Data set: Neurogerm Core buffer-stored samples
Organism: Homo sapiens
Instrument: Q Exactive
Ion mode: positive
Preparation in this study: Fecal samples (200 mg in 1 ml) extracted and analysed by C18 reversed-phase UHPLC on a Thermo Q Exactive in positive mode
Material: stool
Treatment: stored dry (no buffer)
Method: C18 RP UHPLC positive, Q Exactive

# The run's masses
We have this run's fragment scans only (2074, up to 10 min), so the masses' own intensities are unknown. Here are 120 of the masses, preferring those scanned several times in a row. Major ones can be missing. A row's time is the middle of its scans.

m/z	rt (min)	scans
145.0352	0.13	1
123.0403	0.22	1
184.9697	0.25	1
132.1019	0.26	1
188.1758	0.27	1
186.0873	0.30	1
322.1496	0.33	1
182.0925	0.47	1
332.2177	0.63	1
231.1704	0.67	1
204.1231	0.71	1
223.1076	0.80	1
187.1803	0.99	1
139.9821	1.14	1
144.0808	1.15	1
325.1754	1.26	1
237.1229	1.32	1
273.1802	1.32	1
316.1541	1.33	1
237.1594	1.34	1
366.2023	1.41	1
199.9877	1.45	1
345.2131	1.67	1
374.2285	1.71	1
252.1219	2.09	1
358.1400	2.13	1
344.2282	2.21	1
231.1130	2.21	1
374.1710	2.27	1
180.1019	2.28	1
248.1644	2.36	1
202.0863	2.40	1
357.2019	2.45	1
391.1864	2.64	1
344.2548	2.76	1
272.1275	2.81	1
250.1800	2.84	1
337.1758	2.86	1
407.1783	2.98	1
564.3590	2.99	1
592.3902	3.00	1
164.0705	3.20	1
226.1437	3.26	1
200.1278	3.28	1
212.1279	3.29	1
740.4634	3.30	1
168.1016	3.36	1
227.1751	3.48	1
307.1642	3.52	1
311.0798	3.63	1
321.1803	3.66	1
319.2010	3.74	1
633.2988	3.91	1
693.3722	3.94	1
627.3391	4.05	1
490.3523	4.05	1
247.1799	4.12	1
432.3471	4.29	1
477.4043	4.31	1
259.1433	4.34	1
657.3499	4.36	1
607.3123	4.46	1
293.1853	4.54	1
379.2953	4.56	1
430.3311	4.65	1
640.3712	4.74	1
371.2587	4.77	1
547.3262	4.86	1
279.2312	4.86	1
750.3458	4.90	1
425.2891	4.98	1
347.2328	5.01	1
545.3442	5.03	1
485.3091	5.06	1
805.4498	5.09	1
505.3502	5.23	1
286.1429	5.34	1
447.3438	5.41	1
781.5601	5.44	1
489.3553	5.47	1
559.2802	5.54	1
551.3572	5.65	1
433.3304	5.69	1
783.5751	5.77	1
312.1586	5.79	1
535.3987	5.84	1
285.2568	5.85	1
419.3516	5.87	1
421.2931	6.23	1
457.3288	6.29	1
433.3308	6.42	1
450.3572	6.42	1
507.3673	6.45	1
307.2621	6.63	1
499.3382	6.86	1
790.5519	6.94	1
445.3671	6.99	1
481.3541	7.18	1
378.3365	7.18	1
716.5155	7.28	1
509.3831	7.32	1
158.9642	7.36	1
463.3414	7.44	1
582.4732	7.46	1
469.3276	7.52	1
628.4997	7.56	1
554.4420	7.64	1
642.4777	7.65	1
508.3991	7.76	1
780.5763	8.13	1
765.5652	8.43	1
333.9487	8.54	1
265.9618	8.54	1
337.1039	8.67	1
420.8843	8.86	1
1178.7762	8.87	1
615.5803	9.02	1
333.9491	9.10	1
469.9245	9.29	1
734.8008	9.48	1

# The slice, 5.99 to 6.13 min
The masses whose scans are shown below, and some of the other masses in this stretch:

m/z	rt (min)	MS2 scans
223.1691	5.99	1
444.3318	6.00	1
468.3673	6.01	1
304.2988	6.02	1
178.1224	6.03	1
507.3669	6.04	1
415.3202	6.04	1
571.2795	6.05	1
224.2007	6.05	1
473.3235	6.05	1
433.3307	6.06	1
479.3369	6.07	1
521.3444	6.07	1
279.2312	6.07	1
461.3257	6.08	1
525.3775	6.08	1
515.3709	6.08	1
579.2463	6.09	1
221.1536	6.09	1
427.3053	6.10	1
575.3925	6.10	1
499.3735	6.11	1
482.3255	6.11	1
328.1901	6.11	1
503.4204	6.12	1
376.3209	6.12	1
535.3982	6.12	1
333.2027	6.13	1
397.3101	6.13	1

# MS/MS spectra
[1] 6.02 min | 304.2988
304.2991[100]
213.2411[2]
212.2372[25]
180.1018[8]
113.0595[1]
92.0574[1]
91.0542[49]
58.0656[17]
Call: Likely Benzododecinium, CCCCCCCCCCCC[N+](C)(C)Cc1ccccc1 or a close isomer (C21H38N, [M]+). (p = 0.86). Likely class: Benzene and substituted derivatives.
Peaks: 304.2991 C21H38N+ precursor | 212.2372 C14H30N+ | 91.0542 C7H7+ | 58.0656 C3H8N+

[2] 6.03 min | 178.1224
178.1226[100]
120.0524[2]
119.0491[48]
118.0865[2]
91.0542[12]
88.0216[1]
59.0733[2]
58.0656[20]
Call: The ion is C11H16NO+. (p = 1.00).
Chance of each structure for C11H16NO [M]+: (3-formylphenyl)methyl-trimethylazanium, C[N+](C)(C)Cc1cccc(C=O)c1 0.34 | (2-formylphenyl)methyl-trimethylazanium, C[N+](C)(C)Cc1ccccc1C=O 0.27 | trimethyl(phenacyl)azanium, C[N+](C)(C)CC(=O)c1ccccc1 0.16 | (4-formylphenyl)methyl-trimethylazanium, C[N+](C)(C)Cc1ccc(C=O)cc1 0.04 | none of these 0.19
Peaks: 178.1226 C11H16NO+ precursor | 119.0491 C8H7O+ | 91.0542 C7H7+ | 58.0656 C3H8N+

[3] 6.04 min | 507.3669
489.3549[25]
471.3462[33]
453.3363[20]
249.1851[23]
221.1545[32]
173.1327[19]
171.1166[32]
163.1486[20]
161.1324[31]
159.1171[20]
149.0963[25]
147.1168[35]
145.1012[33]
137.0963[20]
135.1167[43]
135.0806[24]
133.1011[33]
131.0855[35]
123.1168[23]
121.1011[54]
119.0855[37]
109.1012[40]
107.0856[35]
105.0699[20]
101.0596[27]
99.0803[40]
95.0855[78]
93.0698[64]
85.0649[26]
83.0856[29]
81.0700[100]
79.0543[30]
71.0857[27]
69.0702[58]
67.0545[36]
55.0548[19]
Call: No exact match. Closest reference: a known compound, CC(C(O)C=CC(C)(C)O)C1CCC2(C)C3C(=O)C=C4C(CCC(O)C4(C)C)C3(C)CCC12C ([M+H]+ 473.3625), shifted by +34.0055 (+H2O2). Ion C30H51O6+, neutral C30H50O6. Likely change: two hydroxyls across a double bond. The scaffold is a hypothesis.
Peaks: 221.1545 C14H21O2+ | 173.1327 C13H17+ | 171.1166 C13H15+ | 161.1324 C12H17+ | 159.1171 C12H15+ | 149.0963 C10H13O+ | 147.1168 C11H15+ | 145.1012 C11H13+ | 135.1167 C10H15+ | 135.0806 C9H11O+ | 133.1011 C10H13+ | 131.0855 C10H11+ | 123.1168 C9H15+ | 121.1011 C9H13+ | 119.0855 C9H11+ | 109.1012 C8H13+ | 107.0856 C8H11+ | 105.0699 C8H9+ | 101.0596 C5H9O2+ | 95.0855 C7H11+ | 93.0698 C7H9+ | 83.0856 C6H11+ | 81.0700 C6H9+ | 79.0543 C6H7+ | 69.0702 C5H9+ | 67.0545 C5H7+ | 55.0548 C4H7+

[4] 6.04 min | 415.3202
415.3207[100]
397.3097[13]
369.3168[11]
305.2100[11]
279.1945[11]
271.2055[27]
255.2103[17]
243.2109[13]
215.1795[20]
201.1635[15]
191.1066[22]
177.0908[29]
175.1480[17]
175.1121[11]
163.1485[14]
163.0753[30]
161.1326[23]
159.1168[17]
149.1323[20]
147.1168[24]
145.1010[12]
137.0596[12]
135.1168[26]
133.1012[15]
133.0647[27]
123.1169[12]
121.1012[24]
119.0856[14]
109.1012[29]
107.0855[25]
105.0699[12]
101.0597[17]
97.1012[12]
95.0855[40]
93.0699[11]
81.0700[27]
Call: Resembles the [M+H-H2O]+ spectrum of 24-oxocholesterol (LMST01010133) (CC(C)C(=O)CCC(C)C1CCC2C3CC=C4CC(O)CCC4(C)C3CCC12C, m/z 383.3308); the precursor differs by +O2. That gives C27H43O3+. The formula is firmer than the structure.
Peaks: 415.3207 C27H43O3+ precursor | 397.3097 C27H41O2+ | 255.2103 C19H27+ | 243.2109 C18H27+ | 215.1795 C16H23+ | 201.1635 C15H21+ | 191.1066 C12H15O2+ | 177.0908 C11H13O2+ | 175.1480 C13H19+ | 163.1485 C12H19+ | 163.0753 C10H11O2+ | 161.1326 C12H17+ | 159.1168 C12H15+ | 149.1323 C11H17+ | 147.1168 C11H15+ | 145.1010 C11H13+ | 137.0596 C8H9O2+ | 135.1168 C10H15+ | 133.1012 C10H13+ | 123.1169 C9H15+ | 121.1012 C9H13+ | 119.0856 C9H11+ | 109.1012 C8H13+ | 107.0855 C8H11+ | 105.0699 C8H9+ | 101.0597 C5H9O2+ | 95.0855 C7H11+ | 93.0699 C7H9+ | 81.0700 C6H9+

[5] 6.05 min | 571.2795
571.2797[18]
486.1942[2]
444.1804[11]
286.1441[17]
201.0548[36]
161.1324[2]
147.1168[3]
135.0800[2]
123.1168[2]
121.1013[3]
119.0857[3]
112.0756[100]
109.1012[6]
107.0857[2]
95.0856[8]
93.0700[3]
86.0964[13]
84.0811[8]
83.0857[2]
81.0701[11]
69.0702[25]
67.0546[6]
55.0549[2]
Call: Likely formula C34H38N2O6 ([M+H]+, ion C34H39N2O6+). (p = 0.95). Likely class: Benzodioxoles.
Chance of each structure for C34H38N2O6 [M+H]+: O=C(C=CC1C(c2ccc3c(c2)OCO3)C(C=CC(=O)N2CCCCC2)C1c1ccc2c(c1)OCO2)N1CCCCC1 0.15 | Pipercyclobutanamide A(rel), O=C(C=CC1C(C=Cc2ccc3c(c2)OCO3)C(C(=O)N2CCCCC2)C1c1ccc2c(c1)OCO2)N1CCCCC1 0.11 | O=C(C=CC1C(c2ccc3c(c2)OCO3)C=CC(C(=O)N2CCCCC2)C1c1ccc2c(c1)OCO2)N1CCCCC1 0.09 | O=C(C1C(C=Cc2ccc3c(c2)OCO3)C(C=Cc2ccc3c(c2)OCO3)C1C(=O)N1CCCCC1)N1CCCCC1 0.04 | O=C(C1C=CC(c2ccc3c(c2)OCO3)C(C=Cc2ccc3c(c2)OCO3)C1C(=O)N1CCCCC1)N1CCCCC1 0.03 | none of these 0.58
Peaks: 571.2797 C34H39N2O6+ precursor | 444.1804 C27H26NO5+ | 286.1441 C17H20NO3+ | 201.0548 C12H9O3+ | 112.0756 C6H10NO+ | 109.1012 C8H13+ | 95.0856 C7H11+ | 86.0964 C5H12N+ | 84.0811 C5H10N+ | 81.0701 C6H9+ | 69.0702 C5H9+ | 67.0546 C5H7+

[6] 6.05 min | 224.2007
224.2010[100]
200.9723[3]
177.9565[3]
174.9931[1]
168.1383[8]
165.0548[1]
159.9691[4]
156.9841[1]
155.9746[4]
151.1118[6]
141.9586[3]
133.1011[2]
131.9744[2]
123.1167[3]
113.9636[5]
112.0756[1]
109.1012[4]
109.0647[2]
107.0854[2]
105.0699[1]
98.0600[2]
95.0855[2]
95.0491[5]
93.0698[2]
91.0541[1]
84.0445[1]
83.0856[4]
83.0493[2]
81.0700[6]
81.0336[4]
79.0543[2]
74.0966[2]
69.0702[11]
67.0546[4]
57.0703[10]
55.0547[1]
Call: Probably FA 10:2 amide of isobutylamine, C14H25NO, as [M+H]+. (p = 0.79).
Peaks: 224.2010 C14H26NO+ precursor | 168.1383 C10H18NO+ | 151.1118 C10H15O+ | 123.1167 C9H15+ | 112.0756 C6H10NO+ | 109.1012 C8H13+ | 109.0647 C7H9O+ | 107.0854 C8H11+ | 105.0699 C8H9+ | 98.0600 C5H8NO+ | 95.0855 C7H11+ | 95.0491 C6H7O+ | 93.0698 C7H9+ | 91.0541 C7H7+ | 84.0445 C4H6NO+ | 83.0856 C6H11+ | 83.0493 C5H7O+ | 81.0700 C6H9+ | 81.0336 C5H5O+ | 79.0543 C6H7+ | 74.0966 C4H12N+ | 69.0702 C5H9+ | 67.0546 C5H7+ | 57.0703 C4H9+ | 55.0547 C4H7+

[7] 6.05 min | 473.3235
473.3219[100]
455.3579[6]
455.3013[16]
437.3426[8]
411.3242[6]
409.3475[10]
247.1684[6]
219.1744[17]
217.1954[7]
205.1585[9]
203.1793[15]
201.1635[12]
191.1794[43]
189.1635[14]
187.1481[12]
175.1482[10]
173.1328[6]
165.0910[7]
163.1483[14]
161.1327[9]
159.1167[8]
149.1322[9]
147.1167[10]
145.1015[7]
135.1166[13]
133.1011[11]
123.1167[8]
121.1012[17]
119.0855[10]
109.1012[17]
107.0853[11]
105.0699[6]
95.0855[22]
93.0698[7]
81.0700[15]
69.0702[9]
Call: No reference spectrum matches. Tentative formulas, best first: C29H45O5+, score 0.25. By mass alone: 173.1328 C13H17+, 163.1483 C12H19+, 161.1327 C12H17+, 159.1167 C12H15+, 149.1322 C11H17+, 147.1167 C11H15+, 145.1015 C11H13+, 135.1166 C10H15+, 133.1011 C10H13+, 123.1167 C9H15+, 121.1012 C9H13+, 119.0855 C9H11+, 109.1012 C8H13+, 107.0853 C8H11+, 105.0699 C8H9+, 95.0855 C7H11+, 93.0698 C7H9+, 81.0700 C6H9+, 69.0702 C5H9+.

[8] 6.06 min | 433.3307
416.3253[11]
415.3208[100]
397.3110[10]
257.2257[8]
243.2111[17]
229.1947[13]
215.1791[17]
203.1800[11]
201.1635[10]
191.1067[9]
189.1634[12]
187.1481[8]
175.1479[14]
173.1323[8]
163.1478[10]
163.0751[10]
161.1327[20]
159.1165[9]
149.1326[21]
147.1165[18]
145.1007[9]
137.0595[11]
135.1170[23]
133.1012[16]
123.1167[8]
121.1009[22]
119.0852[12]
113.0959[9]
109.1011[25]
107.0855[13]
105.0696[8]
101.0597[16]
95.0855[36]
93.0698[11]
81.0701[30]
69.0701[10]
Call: The ion is C27H45O4+. (p = 1.00).
Peaks: 415.3208 C27H43O3+ | 397.3110 C27H41O2+ | 257.2257 C19H29+ | 243.2111 C18H27+ | 229.1947 C17H25+ | 215.1791 C16H23+ | 203.1800 C15H23+ | 201.1635 C15H21+ | 191.1067 C12H15O2+ | 189.1634 C14H21+ | 187.1481 C14H19+ | 175.1479 C13H19+ | 173.1323 C13H17+ | 163.1478 C12H19+ | 163.0751 C10H11O2+ | 161.1327 C12H17+ | 159.1165 C12H15+ | 149.1326 C11H17+ | 147.1165 C11H15+ | 145.1007 C11H13+ | 137.0595 C8H9O2+ | 135.1170 C10H15+ | 133.1012 C10H13+ | 123.1167 C9H15+ | 121.1009 C9H13+ | 119.0852 C9H11+ | 113.0959 C7H13O+ | 109.1011 C8H13+ | 107.0855 C8H11+ | 105.0696 C8H9+ | 101.0597 C5H9O2+ | 95.0855 C7H11+ | 93.0698 C7H9+ | 81.0701 C6H9+ | 69.0701 C5H9+

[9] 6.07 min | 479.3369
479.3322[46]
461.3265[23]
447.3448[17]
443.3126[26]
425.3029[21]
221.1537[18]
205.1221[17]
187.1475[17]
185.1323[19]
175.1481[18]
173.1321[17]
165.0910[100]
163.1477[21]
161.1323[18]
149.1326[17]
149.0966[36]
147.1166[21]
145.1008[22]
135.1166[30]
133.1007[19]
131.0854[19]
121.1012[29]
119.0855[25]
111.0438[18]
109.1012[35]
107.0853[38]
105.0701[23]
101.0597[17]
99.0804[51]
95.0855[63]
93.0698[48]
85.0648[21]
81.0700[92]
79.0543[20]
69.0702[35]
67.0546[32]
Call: The ion is C28H47O6+. (p = 0.94).
Peaks: 479.3322 C28H47O6+ precursor | 461.3265 C28H45O5+ | 425.3029 C28H41O3+ | 221.1537 C14H21O2+ | 205.1221 C13H17O2+ | 187.1475 C14H19+ | 185.1323 C14H17+ | 175.1481 C13H19+ | 173.1321 C13H17+ | 165.0910 C10H13O2+ | 163.1477 C12H19+ | 161.1323 C12H17+ | 149.1326 C11H17+ | 149.0966 C10H13O+ | 147.1166 C11H15+ | 145.1008 C11H13+ | 135.1166 C10H15+ | 133.1007 C10H13+ | 131.0854 C10H11+ | 121.1012 C9H13+ | 119.0855 C9H11+ | 111.0438 C6H7O2+ | 109.1012 C8H13+ | 107.0853 C8H11+ | 105.0701 C8H9+ | 101.0597 C5H9O2+ | 99.0804 C6H11O+ | 95.0855 C7H11+ | 93.0698 C7H9+ | 85.0648 C5H9O+ | 81.0700 C6H9+ | 79.0543 C6H7+ | 69.0702 C5H9+ | 67.0546 C5H7+

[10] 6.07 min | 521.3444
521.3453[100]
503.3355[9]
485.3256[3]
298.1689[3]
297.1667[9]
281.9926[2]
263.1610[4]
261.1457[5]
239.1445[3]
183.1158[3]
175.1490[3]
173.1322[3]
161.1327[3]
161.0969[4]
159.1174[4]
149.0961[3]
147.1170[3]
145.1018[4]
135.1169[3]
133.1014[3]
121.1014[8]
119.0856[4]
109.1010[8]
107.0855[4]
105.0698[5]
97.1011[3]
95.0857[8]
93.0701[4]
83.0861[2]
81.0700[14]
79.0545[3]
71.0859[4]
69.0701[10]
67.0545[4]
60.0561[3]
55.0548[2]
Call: Best ion formula, uncertain: C30H49O7+. A better scan would help confirm this. (p = 0.78).
Peaks: 521.3453 C30H49O7+ precursor | 503.3355 C30H47O6+ | 485.3256 C30H45O5+ | 175.1490 C13H19+ | 173.1322 C13H17+ | 161.1327 C12H17+ | 161.0969 C11H13O+ | 159.1174 C12H15+ | 149.0961 C10H13O+ | 147.1170 C11H15+ | 145.1018 C11H13+ | 135.1169 C10H15+ | 133.1014 C10H13+ | 121.1014 C9H13+ | 119.0856 C9H11+ | 109.1010 C8H13+ | 107.0855 C8H11+ | 105.0698 C8H9+ | 97.1011 C7H13+ | 95.0857 C7H11+ | 93.0701 C7H9+ | 83.0861 C6H11+ | 81.0700 C6H9+ | 79.0545 C6H7+ | 71.0859 C5H11+ | 69.0701 C5H9+ | 67.0545 C5H7+ | 55.0548 C4H7+

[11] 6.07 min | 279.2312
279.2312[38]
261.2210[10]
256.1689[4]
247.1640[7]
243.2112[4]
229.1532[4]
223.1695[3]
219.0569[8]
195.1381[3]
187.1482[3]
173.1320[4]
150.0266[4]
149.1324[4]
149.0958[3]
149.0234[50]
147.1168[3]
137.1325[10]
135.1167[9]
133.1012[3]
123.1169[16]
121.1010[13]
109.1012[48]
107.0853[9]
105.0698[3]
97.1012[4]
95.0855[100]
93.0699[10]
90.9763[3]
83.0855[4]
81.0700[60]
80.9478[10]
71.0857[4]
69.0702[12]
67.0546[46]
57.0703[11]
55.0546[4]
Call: The ion is C18H31O2+. (p = 1.00).
Peaks: 279.2312 C18H31O2+ precursor | 261.2210 C18H29O+ | 243.2112 C18H27+ | 137.1325 C10H17+ | 135.1167 C10H15+ | 123.1169 C9H15+ | 121.1010 C9H13+ | 109.1012 C8H13+ | 107.0853 C8H11+ | 95.0855 C7H11+ | 93.0699 C7H9+ | 83.0855 C6H11+ | 81.0700 C6H9+ | 71.0857 C5H11+ | 69.0702 C5H9+ | 67.0546 C5H7+ | 57.0703 C4H9+

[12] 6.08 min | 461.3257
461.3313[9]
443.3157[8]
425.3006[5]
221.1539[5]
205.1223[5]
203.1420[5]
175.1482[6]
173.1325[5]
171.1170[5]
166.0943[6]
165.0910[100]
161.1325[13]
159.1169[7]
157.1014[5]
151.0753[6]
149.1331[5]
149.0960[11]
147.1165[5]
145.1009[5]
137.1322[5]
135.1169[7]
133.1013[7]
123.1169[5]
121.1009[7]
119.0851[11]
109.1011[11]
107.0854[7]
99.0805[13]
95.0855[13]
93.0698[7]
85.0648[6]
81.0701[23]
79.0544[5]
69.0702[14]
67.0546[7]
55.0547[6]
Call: The ion is C28H45O5+. (p = 0.97).
Peaks: 461.3313 C28H45O5+ precursor | 443.3157 C28H43O4+ | 221.1539 C14H21O2+ | 205.1223 C13H17O2+ | 203.1420 C14H19O+ | 175.1482 C13H19+ | 173.1325 C13H17+ | 171.1170 C13H15+ | 165.0910 C10H13O2+ | 161.1325 C12H17+ | 159.1169 C12H15+ | 157.1014 C12H13+ | 151.0753 C9H11O2+ | 149.1331 C11H17+ | 149.0960 C10H13O+ | 147.1165 C11H15+ | 145.1009 C11H13+ | 137.1322 C10H17+ | 135.1169 C10H15+ | 133.1013 C10H13+ | 123.1169 C9H15+ | 121.1009 C9H13+ | 119.0851 C9H11+ | 109.1011 C8H13+ | 107.0854 C8H11+ | 99.0805 C6H11O+ | 95.0855 C7H11+ | 93.0698 C7H9+ | 85.0648 C5H9O+ | 81.0701 C6H9+ | 79.0544 C6H7+ | 69.0702 C5H9+ | 67.0546 C5H7+ | 55.0547 C4H7+

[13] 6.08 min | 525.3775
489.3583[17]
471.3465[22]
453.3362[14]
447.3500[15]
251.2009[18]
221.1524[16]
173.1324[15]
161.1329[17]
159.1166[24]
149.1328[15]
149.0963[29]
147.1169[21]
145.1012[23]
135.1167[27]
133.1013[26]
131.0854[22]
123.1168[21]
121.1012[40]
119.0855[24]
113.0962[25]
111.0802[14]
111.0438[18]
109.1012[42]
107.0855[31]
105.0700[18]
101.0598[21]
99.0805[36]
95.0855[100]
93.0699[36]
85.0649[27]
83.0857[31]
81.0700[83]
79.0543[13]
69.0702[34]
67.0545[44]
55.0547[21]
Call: Best ion formula, uncertain: C30H53O7+. (p = 0.74).
Chance of each structure for C30H52O7 [M+H]+: Cubensic acid, CCC(C)CC(C=C(C)C(O)C(C)C=CC(O)C(C)C=CC(O)C(C)C=C(C)C(O)C(C)C(=O)O)CO 0.10 | none of these 0.90
Peaks: 489.3583 C30H49O5+ | 471.3465 C30H47O4+ | 453.3362 C30H45O3+ | 251.2009 C16H27O2+ | 173.1324 C13H17+ | 161.1329 C12H17+ | 159.1166 C12H15+ | 149.1328 C11H17+ | 149.0963 C10H13O+ | 147.1169 C11H15+ | 145.1012 C11H13+ | 135.1167 C10H15+ | 133.1013 C10H13+ | 131.0854 C10H11+ | 123.1168 C9H15+ | 121.1012 C9H13+ | 119.0855 C9H11+ | 113.0962 C7H13O+ | 111.0802 C7H11O+ | 111.0438 C6H7O2+ | 109.1012 C8H13+ | 107.0855 C8H11+ | 105.0700 C8H9+ | 101.0598 C5H9O2+ | 99.0805 C6H11O+ | 95.0855 C7H11+ | 93.0699 C7H9+ | 85.0649 C5H9O+ | 83.0857 C6H11+ | 81.0700 C6H9+ | 79.0543 C6H7+ | 69.0702 C5H9+ | 67.0545 C5H7+ | 55.0547 C4H7+

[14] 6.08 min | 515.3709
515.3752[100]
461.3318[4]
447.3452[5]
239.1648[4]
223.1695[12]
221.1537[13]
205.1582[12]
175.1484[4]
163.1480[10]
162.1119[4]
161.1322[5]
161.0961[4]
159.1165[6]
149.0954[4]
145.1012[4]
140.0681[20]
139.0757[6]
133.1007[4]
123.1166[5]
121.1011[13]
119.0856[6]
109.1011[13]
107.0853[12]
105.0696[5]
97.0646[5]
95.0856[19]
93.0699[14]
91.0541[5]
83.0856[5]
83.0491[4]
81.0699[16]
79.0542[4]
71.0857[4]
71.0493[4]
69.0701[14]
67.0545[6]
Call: Best ion formula, uncertain: C32H51O5+. (p = 0.83).
Peaks: 515.3752 C32H51O5+ precursor | 447.3452 C28H47O4+ | 239.1648 C14H23O3+ | 223.1695 C14H23O2+ | 221.1537 C14H21O2+ | 205.1582 C14H21O+ | 175.1484 C13H19+ | 163.1480 C12H19+ | 161.1322 C12H17+ | 161.0961 C11H13O+ | 159.1165 C12H15+ | 149.0954 C10H13O+ | 145.1012 C11H13+ | 139.0757 C8H11O2+ | 133.1007 C10H13+ | 123.1166 C9H15+ | 121.1011 C9H13+ | 119.0856 C9H11+ | 109.1011 C8H13+ | 107.0853 C8H11+ | 105.0696 C8H9+ | 97.0646 C6H9O+ | 95.0856 C7H11+ | 93.0699 C7H9+ | 91.0541 C7H7+ | 83.0856 C6H11+ | 83.0491 C5H7O+ | 81.0699 C6H9+ | 79.0542 C6H7+ | 71.0857 C5H11+ | 71.0493 C4H7O+ | 69.0701 C5H9+ | 67.0545 C5H7+

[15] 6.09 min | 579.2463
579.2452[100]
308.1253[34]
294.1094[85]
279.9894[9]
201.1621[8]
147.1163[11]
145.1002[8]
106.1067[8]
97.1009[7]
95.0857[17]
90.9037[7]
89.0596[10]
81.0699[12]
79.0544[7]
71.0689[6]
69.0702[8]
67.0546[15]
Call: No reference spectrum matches. Tentative formulas, best first: C26H43O12S+, score 0.16. By mass alone: 147.1163 C11H15+, 97.1009 C7H13+, 95.0857 C7H11+, 89.0596 C4H9O2+, 81.0699 C6H9+, 79.0544 C6H7+, 69.0702 C5H9+, 67.0546 C5H7+.

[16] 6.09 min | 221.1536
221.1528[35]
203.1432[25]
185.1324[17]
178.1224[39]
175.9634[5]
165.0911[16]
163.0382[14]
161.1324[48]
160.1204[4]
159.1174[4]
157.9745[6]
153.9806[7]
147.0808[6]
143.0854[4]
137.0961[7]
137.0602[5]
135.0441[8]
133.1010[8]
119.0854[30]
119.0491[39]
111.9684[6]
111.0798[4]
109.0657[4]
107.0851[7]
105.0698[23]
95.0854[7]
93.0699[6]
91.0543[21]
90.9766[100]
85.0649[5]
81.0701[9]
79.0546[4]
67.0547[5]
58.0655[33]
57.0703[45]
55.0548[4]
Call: The ion is C14H21O2+. (p = 0.99).
Peaks: 221.1528 C14H21O2+ precursor | 203.1432 C14H19O+ | 185.1324 C14H17+ | 165.0911 C10H13O2+ | 161.1324 C12H17+ | 159.1174 C12H15+ | 147.0808 C10H11O+ | 143.0854 C11H11+ | 137.0961 C9H13O+ | 137.0602 C8H9O2+ | 135.0441 C8H7O2+ | 133.1010 C10H13+ | 119.0854 C9H11+ | 119.0491 C8H7O+ | 109.0657 C7H9O+ | 107.0851 C8H11+ | 105.0698 C8H9+ | 95.0854 C7H11+ | 93.0699 C7H9+ | 91.0543 C7H7+ | 85.0649 C5H9O+ | 81.0701 C6H9+ | 67.0547 C5H7+ | 57.0703 C4H9+

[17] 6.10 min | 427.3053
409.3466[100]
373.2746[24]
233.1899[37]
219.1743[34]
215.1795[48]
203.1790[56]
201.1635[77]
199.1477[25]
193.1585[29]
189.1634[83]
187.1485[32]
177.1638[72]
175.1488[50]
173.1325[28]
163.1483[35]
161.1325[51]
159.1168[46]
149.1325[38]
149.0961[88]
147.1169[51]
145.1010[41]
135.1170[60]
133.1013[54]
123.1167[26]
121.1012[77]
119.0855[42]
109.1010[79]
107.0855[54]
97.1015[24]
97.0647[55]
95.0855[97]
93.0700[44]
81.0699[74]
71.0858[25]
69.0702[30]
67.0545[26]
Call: Best ion formula, uncertain: C22H44NaO6+. (p = 0.59).
Peaks: 233.1899 C16H25O+ | 219.1743 C15H23O+ | 215.1795 C16H23+ | 203.1790 C15H23+ | 201.1635 C15H21+ | 199.1477 C15H19+ | 193.1585 C13H21O+ | 189.1634 C14H21+ | 187.1485 C14H19+ | 177.1638 C13H21+ | 175.1488 C13H19+ | 173.1325 C13H17+ | 163.1483 C12H19+ | 161.1325 C12H17+ | 159.1168 C12H15+ | 149.1325 C11H17+ | 149.0961 C10H13O+ | 147.1169 C11H15+ | 145.1010 C11H13+ | 135.1170 C10H15+ | 133.1013 C10H13+ | 123.1167 C9H15+ | 121.1012 C9H13+ | 119.0855 C9H11+ | 109.1010 C8H13+ | 107.0855 C8H11+ | 97.1015 C7H13+ | 97.0647 C6H9O+ | 95.0855 C7H11+ | 93.0700 C7H9+ | 81.0699 C6H9+ | 71.0858 C5H11+ | 69.0702 C5H9+ | 67.0545 C5H7+

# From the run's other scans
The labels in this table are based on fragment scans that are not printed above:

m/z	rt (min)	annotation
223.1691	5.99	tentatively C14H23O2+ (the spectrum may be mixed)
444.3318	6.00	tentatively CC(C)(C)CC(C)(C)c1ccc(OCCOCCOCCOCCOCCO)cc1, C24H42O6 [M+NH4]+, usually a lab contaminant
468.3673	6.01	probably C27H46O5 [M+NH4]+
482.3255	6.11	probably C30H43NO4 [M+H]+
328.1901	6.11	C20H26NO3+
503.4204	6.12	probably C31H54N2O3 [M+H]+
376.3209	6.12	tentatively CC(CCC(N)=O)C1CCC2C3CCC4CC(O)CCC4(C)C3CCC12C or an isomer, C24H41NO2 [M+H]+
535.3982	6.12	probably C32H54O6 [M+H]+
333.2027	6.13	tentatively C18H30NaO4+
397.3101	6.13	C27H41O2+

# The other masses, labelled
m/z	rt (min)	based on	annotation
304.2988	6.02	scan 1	likely Benzododecinium or an isomer, C21H38N [M]+, usually a lab contaminant
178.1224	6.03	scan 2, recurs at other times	C11H16NO+ (perhaps background, or a peak's tail)
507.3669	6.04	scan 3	probably C30H50O6 [M+H]+
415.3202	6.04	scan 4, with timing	probably [M+H-2H2O]+ of the molecule that gives 468.3673 (C27H46O5)
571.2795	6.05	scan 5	probably C34H38N2O6 [M+H]+
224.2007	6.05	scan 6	likely FA 10:2 amide of isobutylamine, C14H25NO [M+H]+
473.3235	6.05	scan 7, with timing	probably [M+Na]+ of the molecule that gives 468.3673 (C27H46O5)
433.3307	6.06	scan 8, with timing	probably [M+H-H2O]+ of the molecule that gives 468.3673 (C27H46O5)
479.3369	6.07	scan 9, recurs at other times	C28H47O6+ (perhaps background, or a peak's tail)
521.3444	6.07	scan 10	tentatively C30H49O7+
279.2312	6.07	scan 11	C18H31O2+
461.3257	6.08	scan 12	C28H45O5+
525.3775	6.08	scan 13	tentatively C30H53O7+
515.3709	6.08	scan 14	tentatively C32H51O5+
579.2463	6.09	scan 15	unknown
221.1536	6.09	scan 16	C14H21O2+
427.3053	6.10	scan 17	tentatively C22H44NaO6+
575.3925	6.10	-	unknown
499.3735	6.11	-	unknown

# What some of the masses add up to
- At 6.01 min, 4 masses probably come from one molecule, C27H46O5: 468.3673 [M+NH4]+, 473.3235 [M+Na]+, 433.3307 [M+H-H2O]+ and 415.3202 [M+H-2H2O]+.